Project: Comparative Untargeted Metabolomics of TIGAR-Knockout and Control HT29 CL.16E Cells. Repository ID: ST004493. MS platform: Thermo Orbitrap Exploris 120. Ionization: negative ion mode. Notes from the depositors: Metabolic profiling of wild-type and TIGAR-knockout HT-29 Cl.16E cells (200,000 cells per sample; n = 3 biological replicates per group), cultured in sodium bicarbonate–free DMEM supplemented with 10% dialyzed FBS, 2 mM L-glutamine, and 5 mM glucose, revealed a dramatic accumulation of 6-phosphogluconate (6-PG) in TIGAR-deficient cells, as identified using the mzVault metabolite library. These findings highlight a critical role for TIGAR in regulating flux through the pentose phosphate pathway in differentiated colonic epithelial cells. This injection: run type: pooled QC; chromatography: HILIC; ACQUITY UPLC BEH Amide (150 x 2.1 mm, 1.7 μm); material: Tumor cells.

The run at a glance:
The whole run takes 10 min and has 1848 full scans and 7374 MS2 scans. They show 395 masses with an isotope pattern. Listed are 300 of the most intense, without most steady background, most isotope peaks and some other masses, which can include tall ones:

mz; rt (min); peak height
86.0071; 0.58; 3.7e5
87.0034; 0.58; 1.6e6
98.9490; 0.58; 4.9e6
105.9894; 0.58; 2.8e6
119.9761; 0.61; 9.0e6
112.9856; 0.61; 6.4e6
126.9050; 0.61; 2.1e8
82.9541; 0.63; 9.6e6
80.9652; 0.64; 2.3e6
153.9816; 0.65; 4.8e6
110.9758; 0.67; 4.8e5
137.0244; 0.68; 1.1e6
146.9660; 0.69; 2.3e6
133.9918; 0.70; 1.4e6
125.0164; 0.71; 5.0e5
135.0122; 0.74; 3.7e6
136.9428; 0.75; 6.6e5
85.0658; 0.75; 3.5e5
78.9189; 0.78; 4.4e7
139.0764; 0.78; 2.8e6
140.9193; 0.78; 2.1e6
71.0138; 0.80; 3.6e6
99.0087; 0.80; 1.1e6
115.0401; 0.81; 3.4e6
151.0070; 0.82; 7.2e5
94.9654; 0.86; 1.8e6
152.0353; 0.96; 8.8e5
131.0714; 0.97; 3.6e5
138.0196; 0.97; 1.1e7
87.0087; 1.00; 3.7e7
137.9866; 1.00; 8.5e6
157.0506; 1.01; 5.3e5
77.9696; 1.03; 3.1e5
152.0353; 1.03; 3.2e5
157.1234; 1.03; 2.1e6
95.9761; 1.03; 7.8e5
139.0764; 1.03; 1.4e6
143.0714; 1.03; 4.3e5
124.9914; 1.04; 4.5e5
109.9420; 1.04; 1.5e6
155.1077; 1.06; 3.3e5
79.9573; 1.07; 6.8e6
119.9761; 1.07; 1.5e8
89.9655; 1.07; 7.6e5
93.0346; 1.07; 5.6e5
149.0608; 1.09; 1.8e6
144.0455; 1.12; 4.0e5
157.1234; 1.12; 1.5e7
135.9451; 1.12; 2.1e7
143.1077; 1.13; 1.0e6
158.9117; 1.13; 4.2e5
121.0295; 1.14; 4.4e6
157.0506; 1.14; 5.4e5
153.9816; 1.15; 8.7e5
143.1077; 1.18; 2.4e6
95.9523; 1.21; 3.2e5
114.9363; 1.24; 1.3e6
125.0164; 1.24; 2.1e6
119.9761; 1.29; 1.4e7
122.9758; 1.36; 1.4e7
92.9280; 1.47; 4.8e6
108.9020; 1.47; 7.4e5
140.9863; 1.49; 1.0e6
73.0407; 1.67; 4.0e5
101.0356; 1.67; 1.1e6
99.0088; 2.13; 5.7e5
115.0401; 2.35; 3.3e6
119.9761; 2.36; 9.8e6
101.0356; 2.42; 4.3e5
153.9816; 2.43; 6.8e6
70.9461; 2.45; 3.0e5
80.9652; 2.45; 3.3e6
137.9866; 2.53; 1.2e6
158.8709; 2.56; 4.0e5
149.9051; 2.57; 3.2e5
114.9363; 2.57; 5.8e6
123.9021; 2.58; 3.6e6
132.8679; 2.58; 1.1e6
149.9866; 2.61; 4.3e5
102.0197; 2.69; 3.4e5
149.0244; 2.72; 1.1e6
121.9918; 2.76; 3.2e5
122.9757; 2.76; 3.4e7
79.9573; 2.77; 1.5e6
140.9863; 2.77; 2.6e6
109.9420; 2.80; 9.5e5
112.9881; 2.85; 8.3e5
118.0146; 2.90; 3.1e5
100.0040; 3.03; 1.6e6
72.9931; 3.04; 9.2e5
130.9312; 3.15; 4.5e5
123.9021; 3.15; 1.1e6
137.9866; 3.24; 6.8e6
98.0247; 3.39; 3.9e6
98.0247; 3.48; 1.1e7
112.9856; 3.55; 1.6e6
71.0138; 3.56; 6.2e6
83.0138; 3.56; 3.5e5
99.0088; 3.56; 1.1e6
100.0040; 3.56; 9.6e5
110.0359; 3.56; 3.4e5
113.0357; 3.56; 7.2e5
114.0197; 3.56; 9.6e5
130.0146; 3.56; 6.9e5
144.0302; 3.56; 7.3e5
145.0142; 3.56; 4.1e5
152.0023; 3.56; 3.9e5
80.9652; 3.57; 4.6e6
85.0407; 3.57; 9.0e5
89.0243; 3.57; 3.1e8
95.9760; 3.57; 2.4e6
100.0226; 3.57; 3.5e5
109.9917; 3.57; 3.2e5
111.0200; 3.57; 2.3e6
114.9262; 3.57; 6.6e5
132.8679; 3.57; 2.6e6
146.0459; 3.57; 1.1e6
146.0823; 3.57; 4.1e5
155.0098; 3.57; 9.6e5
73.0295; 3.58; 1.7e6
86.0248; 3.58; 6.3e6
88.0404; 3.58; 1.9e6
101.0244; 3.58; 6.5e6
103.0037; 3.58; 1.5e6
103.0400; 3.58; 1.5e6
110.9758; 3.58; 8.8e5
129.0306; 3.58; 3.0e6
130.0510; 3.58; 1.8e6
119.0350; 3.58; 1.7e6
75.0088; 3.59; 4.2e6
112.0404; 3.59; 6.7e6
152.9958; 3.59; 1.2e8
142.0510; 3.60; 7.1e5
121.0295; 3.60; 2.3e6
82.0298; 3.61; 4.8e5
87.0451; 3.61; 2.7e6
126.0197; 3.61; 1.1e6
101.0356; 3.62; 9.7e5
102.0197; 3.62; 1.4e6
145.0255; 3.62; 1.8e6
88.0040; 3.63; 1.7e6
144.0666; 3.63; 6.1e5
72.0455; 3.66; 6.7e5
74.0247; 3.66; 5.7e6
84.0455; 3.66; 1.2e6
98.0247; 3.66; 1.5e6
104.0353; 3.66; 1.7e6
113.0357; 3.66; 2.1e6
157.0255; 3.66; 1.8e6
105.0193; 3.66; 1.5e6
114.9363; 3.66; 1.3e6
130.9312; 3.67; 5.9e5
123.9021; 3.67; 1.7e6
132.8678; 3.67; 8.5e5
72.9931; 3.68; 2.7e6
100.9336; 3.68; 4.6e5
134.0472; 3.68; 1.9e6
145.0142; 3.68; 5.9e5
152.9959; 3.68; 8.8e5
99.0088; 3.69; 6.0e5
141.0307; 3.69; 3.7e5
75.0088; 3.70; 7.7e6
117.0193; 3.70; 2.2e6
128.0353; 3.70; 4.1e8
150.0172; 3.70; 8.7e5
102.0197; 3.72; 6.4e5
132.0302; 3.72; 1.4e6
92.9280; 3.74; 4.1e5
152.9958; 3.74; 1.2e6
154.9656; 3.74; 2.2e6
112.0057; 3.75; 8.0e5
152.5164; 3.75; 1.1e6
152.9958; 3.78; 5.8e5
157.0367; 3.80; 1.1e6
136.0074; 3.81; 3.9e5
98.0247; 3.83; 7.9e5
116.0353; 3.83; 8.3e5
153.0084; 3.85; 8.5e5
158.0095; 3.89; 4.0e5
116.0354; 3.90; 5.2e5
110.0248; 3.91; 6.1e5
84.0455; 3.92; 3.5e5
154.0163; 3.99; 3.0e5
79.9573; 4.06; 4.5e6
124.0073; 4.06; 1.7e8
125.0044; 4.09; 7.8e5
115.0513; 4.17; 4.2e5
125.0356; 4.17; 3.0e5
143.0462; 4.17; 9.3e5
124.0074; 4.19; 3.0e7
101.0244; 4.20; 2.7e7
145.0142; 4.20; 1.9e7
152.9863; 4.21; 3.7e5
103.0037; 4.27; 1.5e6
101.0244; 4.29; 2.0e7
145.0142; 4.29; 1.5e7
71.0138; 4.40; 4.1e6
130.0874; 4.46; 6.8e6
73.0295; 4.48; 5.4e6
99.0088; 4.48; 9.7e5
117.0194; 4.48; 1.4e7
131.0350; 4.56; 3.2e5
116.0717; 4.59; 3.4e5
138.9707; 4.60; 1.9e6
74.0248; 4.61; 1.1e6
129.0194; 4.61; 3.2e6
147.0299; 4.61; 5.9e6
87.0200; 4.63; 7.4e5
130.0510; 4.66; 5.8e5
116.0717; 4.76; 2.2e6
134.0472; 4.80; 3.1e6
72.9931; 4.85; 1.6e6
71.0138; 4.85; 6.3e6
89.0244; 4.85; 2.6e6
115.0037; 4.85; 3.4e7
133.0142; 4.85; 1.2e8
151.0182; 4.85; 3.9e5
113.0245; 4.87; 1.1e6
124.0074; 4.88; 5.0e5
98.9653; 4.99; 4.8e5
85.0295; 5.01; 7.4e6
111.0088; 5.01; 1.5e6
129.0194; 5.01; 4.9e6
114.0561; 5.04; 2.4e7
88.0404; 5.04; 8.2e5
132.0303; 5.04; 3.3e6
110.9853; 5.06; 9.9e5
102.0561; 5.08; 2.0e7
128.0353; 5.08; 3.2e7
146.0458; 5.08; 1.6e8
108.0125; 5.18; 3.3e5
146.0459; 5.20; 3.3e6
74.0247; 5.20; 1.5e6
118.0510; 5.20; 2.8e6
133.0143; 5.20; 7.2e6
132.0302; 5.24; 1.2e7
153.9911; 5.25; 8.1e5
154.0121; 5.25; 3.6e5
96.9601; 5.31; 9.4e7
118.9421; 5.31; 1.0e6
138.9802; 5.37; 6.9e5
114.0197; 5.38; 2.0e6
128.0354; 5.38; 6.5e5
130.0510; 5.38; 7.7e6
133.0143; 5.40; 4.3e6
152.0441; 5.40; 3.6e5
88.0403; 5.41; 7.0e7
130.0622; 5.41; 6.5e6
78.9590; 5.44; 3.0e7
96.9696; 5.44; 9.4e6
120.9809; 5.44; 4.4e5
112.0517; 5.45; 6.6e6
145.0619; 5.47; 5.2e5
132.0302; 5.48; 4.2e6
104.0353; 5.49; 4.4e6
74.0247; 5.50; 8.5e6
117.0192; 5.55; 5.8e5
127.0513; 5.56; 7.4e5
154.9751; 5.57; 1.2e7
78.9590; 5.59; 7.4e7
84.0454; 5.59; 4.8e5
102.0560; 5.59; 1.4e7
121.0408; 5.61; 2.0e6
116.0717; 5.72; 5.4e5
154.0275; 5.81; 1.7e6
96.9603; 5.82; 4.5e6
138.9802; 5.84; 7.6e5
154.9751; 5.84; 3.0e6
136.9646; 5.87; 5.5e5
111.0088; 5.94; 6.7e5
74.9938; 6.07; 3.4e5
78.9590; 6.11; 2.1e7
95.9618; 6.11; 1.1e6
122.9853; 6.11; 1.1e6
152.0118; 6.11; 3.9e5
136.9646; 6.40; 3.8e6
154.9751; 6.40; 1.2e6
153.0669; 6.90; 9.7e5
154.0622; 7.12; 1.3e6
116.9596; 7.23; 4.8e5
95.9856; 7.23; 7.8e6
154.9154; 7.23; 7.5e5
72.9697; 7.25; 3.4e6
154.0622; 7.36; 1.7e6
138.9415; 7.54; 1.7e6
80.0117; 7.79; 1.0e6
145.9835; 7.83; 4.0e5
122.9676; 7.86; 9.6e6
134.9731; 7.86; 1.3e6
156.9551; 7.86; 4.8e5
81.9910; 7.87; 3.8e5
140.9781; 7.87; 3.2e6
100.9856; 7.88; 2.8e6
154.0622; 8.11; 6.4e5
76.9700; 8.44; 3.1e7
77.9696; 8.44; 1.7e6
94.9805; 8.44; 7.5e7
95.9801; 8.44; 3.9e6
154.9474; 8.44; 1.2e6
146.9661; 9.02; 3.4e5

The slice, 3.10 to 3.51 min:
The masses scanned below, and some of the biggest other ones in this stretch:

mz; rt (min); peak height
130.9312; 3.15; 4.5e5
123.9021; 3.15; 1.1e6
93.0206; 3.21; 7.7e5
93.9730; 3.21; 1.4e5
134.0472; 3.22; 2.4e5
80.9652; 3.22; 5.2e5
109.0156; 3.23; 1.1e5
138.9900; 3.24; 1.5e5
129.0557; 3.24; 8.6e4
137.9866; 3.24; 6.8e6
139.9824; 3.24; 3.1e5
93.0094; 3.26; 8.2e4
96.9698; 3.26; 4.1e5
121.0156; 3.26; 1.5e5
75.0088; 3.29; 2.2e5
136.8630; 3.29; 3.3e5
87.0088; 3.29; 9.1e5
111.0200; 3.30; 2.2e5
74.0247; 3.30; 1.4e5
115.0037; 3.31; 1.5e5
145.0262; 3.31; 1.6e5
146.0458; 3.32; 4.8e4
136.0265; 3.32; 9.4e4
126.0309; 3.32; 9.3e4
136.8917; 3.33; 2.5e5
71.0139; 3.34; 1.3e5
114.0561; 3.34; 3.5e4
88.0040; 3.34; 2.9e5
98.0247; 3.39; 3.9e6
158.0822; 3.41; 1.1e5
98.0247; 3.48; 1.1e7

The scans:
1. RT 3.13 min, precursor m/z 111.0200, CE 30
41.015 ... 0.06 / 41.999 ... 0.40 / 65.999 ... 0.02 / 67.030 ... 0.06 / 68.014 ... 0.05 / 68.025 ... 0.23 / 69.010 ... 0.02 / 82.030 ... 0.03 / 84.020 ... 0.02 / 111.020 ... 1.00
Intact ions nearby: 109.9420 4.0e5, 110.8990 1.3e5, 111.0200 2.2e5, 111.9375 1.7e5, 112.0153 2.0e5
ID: Likely formula C4H4N2O2 ([M-H]-, ion C4H3N2O2-).
Peaks: 41.999 CNO- (C3H3NO lost); 65.999 C3NO- (CH3NO lost); 67.030 C3H3N2- (CO2 lost); 68.014 C3H2NO- (HNCO lost); 69.010 C2HN2O- (C2H2O lost); 111.020 C4H3N2O2- (precursor)
Chance of each structure for C4H4N2O2 [M-H]-: 0.19 Uracil, O=c1cc[nH]c(=O)[nH]1; 0.11 4-hydroxy-1H-pyrimidin-6-one, O=c1cc(O)nc[nH]1; 0.70 other

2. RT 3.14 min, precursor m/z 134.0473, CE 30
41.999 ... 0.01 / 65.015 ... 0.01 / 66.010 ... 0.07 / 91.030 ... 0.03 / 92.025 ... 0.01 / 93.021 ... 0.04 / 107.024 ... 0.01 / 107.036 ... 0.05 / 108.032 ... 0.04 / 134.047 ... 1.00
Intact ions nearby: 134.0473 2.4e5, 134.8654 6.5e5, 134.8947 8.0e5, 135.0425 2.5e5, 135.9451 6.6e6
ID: Likely formula C5H5N5 ([M-H]-, ion C5H4N5-).
Peaks: 65.015 C3HN2- (C2H3N3 lost); 92.025 C4H2N3- (CH2N2 lost); 107.036 C4H3N4- (HCN lost); 134.047 C5H4N5- (precursor)

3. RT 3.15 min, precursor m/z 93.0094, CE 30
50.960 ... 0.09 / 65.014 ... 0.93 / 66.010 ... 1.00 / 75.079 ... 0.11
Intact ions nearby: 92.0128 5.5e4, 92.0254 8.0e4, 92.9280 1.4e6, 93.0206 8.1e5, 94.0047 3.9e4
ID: Best ion formula, uncertain: C4HN2O-. The spectrum may be mixed.

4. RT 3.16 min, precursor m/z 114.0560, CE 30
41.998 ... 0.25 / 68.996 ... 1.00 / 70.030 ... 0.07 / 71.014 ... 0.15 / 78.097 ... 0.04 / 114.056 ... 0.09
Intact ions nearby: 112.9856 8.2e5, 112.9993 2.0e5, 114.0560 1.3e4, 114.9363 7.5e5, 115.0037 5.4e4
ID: Ion formula C5H8NO2-; adduct and structure open. Much of the strong signal is not assigned to this ion. The spectrum may be mixed.

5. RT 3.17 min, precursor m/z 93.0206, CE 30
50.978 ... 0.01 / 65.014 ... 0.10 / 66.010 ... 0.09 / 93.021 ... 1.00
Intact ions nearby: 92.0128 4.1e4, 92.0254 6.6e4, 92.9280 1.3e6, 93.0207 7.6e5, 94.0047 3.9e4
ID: Likely formula C3H2N4 ([M-H]-, ion C3HN4-). The spectrum may be mixed.

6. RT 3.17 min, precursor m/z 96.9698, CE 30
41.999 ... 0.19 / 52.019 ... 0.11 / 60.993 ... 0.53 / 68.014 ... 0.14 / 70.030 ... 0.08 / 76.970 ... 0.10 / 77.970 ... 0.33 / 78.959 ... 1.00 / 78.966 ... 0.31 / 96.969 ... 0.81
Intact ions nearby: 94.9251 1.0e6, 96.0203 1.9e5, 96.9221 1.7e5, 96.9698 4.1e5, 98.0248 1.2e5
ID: Likely formula CH3ClO3 ([M-H]-, ion CH2ClO3-). Class: Carboxylic acids and derivatives.
Peaks: 60.993 CHO3- (HCl lost); 78.959 CClO2- (H2O lost); 96.969 CH2ClO3- (precursor)
Chance of each structure for CH3ClO3 [M-H]-: 0.28 chloromethanetriol, OC(O)(O)Cl; 0.07 dihydroxymethyl hypochlorite, OC(O)OCl; 0.06 OOC(O)Cl (in silico); 0.59 other

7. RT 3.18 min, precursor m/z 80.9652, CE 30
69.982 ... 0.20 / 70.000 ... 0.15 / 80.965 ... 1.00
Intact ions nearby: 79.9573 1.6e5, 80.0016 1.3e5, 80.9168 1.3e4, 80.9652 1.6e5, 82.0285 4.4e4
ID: Best ion formula, uncertain: HO3S-. Another ion of the same compound would help confirm this.

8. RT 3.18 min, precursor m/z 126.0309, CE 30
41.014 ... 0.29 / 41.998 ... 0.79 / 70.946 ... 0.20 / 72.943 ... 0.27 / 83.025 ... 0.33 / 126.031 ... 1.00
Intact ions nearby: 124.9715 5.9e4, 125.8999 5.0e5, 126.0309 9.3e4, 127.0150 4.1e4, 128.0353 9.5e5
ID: Ion formula C4H4N3O2-; adduct and structure open.
Peaks: 41.998 CNO- (C3H4N2O lost); 83.025 C3H3N2O- (HNCO lost); 126.031 C4H4N3O2- (precursor)

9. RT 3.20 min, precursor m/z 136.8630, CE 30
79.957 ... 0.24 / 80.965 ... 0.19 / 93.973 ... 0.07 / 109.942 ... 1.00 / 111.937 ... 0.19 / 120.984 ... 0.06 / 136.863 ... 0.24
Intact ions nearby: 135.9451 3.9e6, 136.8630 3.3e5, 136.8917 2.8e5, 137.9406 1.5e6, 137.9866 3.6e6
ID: Likely inorganic or metal-containing ion. The spectrum may be mixed.

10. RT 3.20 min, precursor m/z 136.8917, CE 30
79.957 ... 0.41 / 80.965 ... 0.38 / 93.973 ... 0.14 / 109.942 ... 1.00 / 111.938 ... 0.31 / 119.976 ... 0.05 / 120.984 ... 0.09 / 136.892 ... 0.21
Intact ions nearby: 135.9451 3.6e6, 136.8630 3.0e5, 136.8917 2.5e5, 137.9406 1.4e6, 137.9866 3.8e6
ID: Likely inorganic or metal-containing ion. The spectrum may be mixed.

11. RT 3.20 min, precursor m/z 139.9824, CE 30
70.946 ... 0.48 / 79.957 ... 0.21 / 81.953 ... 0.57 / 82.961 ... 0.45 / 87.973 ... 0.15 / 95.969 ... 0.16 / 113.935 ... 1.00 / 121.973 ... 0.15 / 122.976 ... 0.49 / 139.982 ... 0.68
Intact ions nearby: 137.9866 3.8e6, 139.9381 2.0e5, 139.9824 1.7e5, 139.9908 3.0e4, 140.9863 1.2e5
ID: Likely inorganic or metal-containing ion. The spectrum may be mixed.

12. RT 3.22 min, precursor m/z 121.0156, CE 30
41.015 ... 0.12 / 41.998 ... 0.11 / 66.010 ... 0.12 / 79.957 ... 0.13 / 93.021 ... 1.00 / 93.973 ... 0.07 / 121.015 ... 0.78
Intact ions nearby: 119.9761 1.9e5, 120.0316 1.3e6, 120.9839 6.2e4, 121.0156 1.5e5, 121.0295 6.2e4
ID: Best ion formula, uncertain: C4HN4O-. The spectrum may be mixed.

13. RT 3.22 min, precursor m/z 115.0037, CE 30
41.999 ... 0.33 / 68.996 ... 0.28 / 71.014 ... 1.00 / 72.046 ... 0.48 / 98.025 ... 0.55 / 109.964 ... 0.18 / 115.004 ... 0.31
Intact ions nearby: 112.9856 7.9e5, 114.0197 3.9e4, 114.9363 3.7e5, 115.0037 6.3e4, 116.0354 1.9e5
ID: Ion formula C4H3O4-; adduct and structure open. The spectrum may be mixed.

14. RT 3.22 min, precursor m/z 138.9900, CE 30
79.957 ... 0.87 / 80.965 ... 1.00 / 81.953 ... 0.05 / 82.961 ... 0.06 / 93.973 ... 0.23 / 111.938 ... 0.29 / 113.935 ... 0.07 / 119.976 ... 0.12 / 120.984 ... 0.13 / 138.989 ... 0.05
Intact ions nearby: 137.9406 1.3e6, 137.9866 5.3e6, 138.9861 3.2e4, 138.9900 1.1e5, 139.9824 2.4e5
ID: Likely inorganic or metal-containing ion. The spectrum may be mixed.

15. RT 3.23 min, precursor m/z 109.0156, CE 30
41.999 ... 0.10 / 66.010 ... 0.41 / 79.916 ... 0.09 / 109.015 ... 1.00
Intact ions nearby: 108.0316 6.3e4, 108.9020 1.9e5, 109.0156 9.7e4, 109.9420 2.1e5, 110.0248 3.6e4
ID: Ion formula C3HN4O-; adduct and structure open.
Peaks: 41.999 CNO- (C2HN3 lost); 109.015 C3HN4O- (precursor)

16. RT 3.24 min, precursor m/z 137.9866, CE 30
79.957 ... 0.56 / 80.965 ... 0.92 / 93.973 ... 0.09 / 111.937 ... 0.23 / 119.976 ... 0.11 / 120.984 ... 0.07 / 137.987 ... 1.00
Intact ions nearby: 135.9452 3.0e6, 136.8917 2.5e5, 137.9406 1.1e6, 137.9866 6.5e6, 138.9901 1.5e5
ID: Tentatively 2-nitrosoethanesulfonic acid, O=NCCS(=O)(=O)O (C2H5NO4S, [M-H]-). Class: Organic sulfonic acids and derivatives.
Peaks: 80.965 HO3S- (C2H3NO lost); 119.976 C2H2NO3S- (H2O lost); 137.987 C2H4NO4S- (precursor)
Chance of each structure for C2H5NO4S [M-H]-: 0.51 2-nitrosoethanesulfonic acid, O=NCCS(=O)(=O)O; 0.49 other

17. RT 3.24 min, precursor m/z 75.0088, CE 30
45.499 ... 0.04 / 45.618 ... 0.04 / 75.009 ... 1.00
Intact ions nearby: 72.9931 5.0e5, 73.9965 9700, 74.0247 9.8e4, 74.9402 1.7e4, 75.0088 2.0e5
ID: Ion formula C2H3O3-; adduct and structure open. Possibly formed in the source.

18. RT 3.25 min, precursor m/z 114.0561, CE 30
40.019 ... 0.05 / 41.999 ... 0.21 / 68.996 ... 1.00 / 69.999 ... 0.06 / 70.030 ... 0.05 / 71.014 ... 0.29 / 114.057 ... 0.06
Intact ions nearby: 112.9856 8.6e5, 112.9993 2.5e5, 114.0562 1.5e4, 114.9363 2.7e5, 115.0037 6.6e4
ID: Ion formula C5H8NO2-; adduct and structure open. Much of the strong signal is not assigned to this ion. The spectrum may be mixed.

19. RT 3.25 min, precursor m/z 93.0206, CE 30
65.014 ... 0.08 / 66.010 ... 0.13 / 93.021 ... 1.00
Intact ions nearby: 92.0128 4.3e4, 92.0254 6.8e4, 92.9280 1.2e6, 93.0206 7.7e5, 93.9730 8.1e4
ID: Likely formula C3H2N4 ([M-H]-, ion C3HN4-).
Chance of each structure for C3H2N4 [M-H]-: 0.13 2H-triazole-4-carbonitrile, N#Cc1cn[nH]n1; 0.10 hydrazonomalononitrile, N#CC(C#N)=NN; 0.09 1H-1,2,4-triazole-5-carbonitrile, N#Cc1ncn[nH]1; 0.68 other

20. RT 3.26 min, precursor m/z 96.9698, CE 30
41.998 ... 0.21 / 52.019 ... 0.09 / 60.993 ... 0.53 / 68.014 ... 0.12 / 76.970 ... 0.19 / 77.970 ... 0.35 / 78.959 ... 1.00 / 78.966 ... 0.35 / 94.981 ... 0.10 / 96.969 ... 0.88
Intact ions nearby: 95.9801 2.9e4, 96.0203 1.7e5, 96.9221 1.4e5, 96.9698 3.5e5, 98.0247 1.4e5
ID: Likely formula CH3ClO3 ([M-H]-, ion CH2ClO3-). Class: Carboxylic acids and derivatives.
Peaks: 60.993 CHO3- (HCl lost); 78.959 CClO2- (H2O lost); 96.969 CH2ClO3- (precursor)
Chance of each structure for CH3ClO3 [M-H]-: 0.28 chloromethanetriol, OC(O)(O)Cl; 0.07 dihydroxymethyl hypochlorite, OC(O)OCl; 0.06 OOC(O)Cl (in silico); 0.59 other

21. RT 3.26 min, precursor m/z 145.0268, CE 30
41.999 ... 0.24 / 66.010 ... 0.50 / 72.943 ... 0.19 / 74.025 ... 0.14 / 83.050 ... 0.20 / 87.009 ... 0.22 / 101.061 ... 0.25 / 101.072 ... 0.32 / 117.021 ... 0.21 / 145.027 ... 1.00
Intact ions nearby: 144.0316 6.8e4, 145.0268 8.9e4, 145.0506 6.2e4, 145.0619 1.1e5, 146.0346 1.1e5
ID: Best ion formula, uncertain: C5HN6-. The call may need more than this one scan. The spectrum may be mixed.

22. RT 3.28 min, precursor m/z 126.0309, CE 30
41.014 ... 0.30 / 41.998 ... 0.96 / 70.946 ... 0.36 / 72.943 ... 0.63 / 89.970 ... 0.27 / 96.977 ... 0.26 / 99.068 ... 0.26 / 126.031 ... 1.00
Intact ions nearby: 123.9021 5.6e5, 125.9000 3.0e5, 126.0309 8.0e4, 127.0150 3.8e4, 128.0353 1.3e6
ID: Likely formula C4H5N3O2 ([M-H]-, ion C4H4N3O2-). The spectrum may be mixed.

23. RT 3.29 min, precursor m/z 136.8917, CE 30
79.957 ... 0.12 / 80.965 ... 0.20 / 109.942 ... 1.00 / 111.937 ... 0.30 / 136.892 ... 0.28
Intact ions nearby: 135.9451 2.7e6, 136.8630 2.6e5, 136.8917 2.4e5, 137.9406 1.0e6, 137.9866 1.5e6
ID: Likely inorganic or metal-containing ion. The spectrum may be mixed.

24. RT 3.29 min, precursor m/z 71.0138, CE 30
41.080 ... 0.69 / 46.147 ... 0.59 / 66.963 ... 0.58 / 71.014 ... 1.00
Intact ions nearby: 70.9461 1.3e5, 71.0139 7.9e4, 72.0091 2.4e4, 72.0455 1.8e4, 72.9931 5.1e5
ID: Ion formula C3H3O2-; adduct and structure open. A better scan would help confirm this. The spectrum may be mixed.

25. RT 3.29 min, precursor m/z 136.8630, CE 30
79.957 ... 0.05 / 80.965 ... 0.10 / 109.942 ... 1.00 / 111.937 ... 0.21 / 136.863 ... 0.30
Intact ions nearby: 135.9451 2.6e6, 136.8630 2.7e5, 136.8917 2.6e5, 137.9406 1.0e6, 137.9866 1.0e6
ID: Likely inorganic or metal-containing ion. The spectrum may be mixed.

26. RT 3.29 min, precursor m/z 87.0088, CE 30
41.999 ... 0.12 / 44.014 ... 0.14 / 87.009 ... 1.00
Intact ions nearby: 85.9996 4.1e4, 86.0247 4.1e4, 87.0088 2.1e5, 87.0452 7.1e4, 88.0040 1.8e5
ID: Ion formula C3H3O3-; adduct and structure open. A better scan would help confirm this.

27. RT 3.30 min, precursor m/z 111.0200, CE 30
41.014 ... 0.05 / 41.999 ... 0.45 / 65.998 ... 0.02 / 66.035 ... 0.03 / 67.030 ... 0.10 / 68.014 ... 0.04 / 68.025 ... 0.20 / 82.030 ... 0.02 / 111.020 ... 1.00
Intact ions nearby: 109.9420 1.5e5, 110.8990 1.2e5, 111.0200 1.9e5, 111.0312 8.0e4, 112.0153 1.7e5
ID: Likely formula C4H4N2O2 ([M-H]-, ion C4H3N2O2-).
Peaks: 41.999 CNO- (C3H3NO lost); 65.998 C3NO- (CH3NO lost); 67.030 C3H3N2- (CO2 lost); 68.014 C3H2NO- (HNCO lost); 111.020 C4H3N2O2- (precursor)
Chance of each structure for C4H4N2O2 [M-H]-: 0.19 Uracil, O=c1cc[nH]c(=O)[nH]1; 0.11 4-hydroxy-1H-pyrimidin-6-one, O=c1cc(O)nc[nH]1; 0.70 other

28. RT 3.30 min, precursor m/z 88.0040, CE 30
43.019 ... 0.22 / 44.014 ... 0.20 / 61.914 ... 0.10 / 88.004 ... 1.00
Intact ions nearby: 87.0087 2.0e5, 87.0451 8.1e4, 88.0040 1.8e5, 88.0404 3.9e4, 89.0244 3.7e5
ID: Best ion formula, uncertain: C2H2NO3-.

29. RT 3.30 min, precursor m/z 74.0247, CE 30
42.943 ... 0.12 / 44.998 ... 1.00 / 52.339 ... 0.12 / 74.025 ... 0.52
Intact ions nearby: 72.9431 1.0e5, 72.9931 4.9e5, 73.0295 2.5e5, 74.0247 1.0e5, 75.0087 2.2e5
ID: Ion formula C2H4NO2-; adduct and structure open. Possibly formed in the source.
Peaks: 44.998 CHO2- (CH3N lost); 74.025 C2H4NO2- (precursor)

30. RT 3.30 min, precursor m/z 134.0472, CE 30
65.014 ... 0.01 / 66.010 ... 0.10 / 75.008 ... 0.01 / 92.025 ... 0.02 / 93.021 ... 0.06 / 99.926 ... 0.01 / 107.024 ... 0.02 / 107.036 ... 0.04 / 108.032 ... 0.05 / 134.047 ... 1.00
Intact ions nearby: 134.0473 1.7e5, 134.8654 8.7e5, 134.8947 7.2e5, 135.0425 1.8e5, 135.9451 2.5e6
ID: Ion formula C5H4N5-; adduct and structure open.
Peaks: 65.014 C3HN2- (C2H3N3 lost); 92.025 C4H2N3- (CH2N2 lost); 107.036 C4H3N4- (HCN lost); 134.047 C5H4N5- (precursor)

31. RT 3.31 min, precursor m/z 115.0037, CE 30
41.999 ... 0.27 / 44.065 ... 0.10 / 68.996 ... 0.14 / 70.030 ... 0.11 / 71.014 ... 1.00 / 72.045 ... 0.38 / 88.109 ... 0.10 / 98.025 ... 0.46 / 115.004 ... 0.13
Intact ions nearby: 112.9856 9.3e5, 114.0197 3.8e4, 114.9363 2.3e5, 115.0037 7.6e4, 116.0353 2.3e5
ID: Ion formula C4H3O4-; adduct and structure open. The spectrum may be mixed.

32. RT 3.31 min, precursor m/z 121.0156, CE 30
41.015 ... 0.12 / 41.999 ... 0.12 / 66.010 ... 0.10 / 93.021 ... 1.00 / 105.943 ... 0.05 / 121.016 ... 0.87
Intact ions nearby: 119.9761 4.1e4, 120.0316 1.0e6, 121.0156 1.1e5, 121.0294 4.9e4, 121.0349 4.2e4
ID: Ion formula C4HN4O-; adduct and structure open.

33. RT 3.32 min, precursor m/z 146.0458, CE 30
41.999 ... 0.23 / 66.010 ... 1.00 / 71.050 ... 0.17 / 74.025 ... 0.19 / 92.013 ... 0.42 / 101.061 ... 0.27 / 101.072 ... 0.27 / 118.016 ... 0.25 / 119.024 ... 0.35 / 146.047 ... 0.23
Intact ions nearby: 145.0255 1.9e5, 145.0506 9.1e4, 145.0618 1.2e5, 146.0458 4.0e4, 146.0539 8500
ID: Ion formula C5H8NO4-; adduct and structure open. The spectrum may be mixed.

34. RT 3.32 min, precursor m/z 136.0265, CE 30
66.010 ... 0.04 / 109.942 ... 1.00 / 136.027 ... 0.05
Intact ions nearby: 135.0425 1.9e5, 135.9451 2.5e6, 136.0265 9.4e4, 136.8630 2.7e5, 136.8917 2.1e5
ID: Likely formula C4H3N5O ([M-H]-, ion C4H2N5O-). The spectrum may be mixed.

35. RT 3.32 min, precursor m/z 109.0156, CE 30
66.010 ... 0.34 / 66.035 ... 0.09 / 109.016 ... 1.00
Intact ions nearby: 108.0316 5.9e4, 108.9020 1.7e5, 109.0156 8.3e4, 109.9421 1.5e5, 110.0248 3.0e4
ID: Likely formula C3H2N4O ([M-H]-, ion C3HN4O-). The spectrum may be mixed.

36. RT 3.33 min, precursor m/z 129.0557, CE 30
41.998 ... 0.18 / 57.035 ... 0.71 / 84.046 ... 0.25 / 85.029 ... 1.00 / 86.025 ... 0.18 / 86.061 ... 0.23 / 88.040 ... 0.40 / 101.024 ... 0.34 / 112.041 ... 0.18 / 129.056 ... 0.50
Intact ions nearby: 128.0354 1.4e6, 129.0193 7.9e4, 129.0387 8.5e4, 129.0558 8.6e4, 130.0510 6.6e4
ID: Ion formula C6H9O3-; adduct and structure open.
Peaks: 57.035 C3H5O- (C3H4O2 lost); 85.029 C4H5O2- (C2H4O lost); 101.024 C4H5O3- (C2H4 lost); 129.056 C6H9O3- (precursor)

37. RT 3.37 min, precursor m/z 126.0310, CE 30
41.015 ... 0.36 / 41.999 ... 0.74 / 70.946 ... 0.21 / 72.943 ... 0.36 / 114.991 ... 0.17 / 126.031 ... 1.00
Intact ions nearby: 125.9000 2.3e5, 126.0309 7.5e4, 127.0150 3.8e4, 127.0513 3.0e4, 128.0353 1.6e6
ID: Likely formula C4H5N3O2 ([M-H]-, ion C4H4N3O2-).
Peaks: 41.999 CNO- (C3H4N2O lost); 126.031 C4H4N3O2- (precursor)
Chance of each structure for C4H5N3O2 [M-H]-: 0.19 5-Aminouracil, Nc1c[nH]c(=O)[nH]c1=O; 0.07 6-Azathymine, Cc1n[nH]c(=O)[nH]c1=O; 0.04 6-amino-1H-pyrimidine-2,4-dione, Nc1cc(=O)[nH]c(=O)[nH]1; 0.70 other

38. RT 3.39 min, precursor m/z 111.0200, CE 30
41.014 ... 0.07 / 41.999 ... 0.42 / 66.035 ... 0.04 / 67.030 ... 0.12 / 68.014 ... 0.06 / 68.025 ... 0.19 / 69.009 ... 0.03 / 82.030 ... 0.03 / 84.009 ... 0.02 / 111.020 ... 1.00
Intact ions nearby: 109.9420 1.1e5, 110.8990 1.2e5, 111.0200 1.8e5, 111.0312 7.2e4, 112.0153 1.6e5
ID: Likely formula C4H4N2O2 ([M-H]-, ion C4H3N2O2-).
Peaks: 41.999 CNO- (C3H3NO lost); 67.030 C3H3N2- (CO2 lost); 68.014 C3H2NO- (HNCO lost); 69.009 C2HN2O- (C2H2O lost); 84.009 C3H2NO2- (HCN lost); 111.020 C4H3N2O2- (precursor)
Chance of each structure for C4H4N2O2 [M-H]-: 0.10 Uracil, O=c1cc[nH]c(=O)[nH]1; 0.10 4-hydroxy-1H-pyrimidin-6-one, O=c1cc(O)nc[nH]1; 0.80 other

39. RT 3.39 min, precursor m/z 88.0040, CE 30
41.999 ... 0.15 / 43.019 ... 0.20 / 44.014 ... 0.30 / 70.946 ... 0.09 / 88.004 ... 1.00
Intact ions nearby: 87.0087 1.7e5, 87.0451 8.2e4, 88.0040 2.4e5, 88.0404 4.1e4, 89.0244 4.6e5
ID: Ion formula C2H2NO3-; adduct and structure open.
Peaks: 41.999 CNO- (CH2O2 lost); 44.014 CH2NO- (CO2 lost); 88.004 C2H2NO3- (precursor)

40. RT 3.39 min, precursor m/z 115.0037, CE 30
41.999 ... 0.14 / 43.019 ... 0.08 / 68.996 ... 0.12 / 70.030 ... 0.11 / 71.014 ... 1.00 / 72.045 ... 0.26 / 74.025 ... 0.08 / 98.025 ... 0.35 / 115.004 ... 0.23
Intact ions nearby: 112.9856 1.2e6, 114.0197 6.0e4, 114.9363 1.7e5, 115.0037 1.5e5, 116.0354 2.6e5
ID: Ion formula C4H3O4-; adduct and structure open.
Peaks: 43.019 C2H3O- (C2O3 lost); 71.014 C3H3O2- (CO2 lost); 115.004 C4H3O4- (precursor)

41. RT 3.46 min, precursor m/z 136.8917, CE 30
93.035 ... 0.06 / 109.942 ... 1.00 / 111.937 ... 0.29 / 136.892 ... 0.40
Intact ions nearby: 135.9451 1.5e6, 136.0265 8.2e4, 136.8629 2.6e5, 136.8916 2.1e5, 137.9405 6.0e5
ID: Likely inorganic or metal-containing ion. The spectrum may be mixed.

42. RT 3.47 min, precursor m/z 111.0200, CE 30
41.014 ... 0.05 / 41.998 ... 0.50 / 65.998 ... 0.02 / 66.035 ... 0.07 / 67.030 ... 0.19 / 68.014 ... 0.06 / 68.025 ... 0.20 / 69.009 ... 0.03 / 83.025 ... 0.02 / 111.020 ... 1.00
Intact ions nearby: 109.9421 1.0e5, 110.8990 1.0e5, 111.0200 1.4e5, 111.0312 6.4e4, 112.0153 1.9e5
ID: Likely formula C4H4N2O2 ([M-H]-, ion C4H3N2O2-).
Peaks: 41.998 CNO- (C3H3NO lost); 65.998 C3NO- (CH3NO lost); 67.030 C3H3N2- (CO2 lost); 68.014 C3H2NO- (HNCO lost); 69.009 C2HN2O- (C2H2O lost); 83.025 C3H3N2O- (CO lost); 111.020 C4H3N2O2- (precursor)
Chance of each structure for C4H4N2O2 [M-H]-: 0.19 Uracil, O=c1cc[nH]c(=O)[nH]1; 0.11 4-hydroxy-1H-pyrimidin-6-one, O=c1cc(O)nc[nH]1; 0.70 other

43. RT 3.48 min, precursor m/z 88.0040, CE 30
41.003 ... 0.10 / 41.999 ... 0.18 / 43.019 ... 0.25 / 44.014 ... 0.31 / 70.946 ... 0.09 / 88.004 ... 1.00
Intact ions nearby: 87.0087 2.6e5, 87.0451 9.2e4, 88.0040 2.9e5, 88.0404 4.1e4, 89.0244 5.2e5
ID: Ion formula C2H2NO3-; adduct and structure open.
Peaks: 41.999 CNO- (CH2O2 lost); 44.014 CH2NO- (CO2 lost); 88.004 C2H2NO3- (precursor)

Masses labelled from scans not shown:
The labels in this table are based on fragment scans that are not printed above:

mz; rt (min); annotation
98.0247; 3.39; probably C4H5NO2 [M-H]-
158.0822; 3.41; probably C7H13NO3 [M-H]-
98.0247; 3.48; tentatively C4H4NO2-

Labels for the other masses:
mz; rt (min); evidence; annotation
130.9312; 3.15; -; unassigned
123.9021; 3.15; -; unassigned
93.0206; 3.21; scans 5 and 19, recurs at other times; probably C3H2N4 [M-H]- (the spectrum may be mixed) (perhaps background, or a peak's tail)
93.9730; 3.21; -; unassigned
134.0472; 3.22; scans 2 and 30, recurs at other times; probably C5H5N5 [M-H]- (perhaps background, or a peak's tail)
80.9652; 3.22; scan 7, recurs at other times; tentatively HO3S- (perhaps background, or a peak's tail)
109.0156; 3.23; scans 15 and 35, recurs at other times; probably C3H2N4O [M-H]- (the spectrum may be mixed) (perhaps background, or a peak's tail)
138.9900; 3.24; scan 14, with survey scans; probably an isotope peak of 137.9866
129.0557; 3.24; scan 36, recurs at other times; C6H9O3- (perhaps background, or a peak's tail)
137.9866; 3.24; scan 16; tentatively 2-nitrosoethanesulfonic acid, C2H5NO4S [M-H]-
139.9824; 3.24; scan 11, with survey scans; probably an isotope peak of 137.9866
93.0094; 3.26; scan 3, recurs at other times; tentatively C4HN2O- (the spectrum may be mixed) (perhaps background, or a peak's tail)
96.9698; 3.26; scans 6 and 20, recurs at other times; probably CH3ClO3 [M-H]- (perhaps background, or a peak's tail)
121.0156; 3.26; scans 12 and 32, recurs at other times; tentatively C4HN4O- (the spectrum may be mixed) (perhaps background, or a peak's tail)
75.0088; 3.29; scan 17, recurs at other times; probably C2H3O3- (perhaps background, or a peak's tail)
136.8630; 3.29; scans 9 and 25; probably an inorganic or metal-containing ion
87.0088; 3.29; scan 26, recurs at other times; probably C3H3O3- (perhaps background, or a peak's tail)
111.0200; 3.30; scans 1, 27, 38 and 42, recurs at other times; probably C4H4N2O2 [M-H]- (perhaps background, or a peak's tail)
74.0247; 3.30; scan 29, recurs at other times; probably C2H4NO2- (perhaps background, or a peak's tail)
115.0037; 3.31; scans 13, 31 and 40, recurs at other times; probably C4H3O4- (the spectrum may be mixed) (perhaps background, or a peak's tail)
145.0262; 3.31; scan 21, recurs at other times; tentatively C5HN6- (the spectrum may be mixed) (perhaps background, or a peak's tail)
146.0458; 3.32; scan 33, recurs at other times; probably C5H8NO4- (the spectrum may be mixed) (perhaps background, or a peak's tail)
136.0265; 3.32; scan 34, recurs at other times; probably C4H3N5O [M-H]- (the spectrum may be mixed) (perhaps background, or a peak's tail)
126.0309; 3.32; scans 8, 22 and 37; probably C4H5N3O2 [M-H]- (the spectrum may be mixed)
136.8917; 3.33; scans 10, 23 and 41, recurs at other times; probably an inorganic or metal-containing ion (perhaps background, or a peak's tail)
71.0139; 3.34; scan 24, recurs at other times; probably C3H3O2- (the spectrum may be mixed) (perhaps background, or a peak's tail)
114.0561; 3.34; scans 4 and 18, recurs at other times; probably C5H8NO2- (the spectrum may be mixed) (perhaps background, or a peak's tail)
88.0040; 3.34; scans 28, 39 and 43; tentatively C2H2NO3-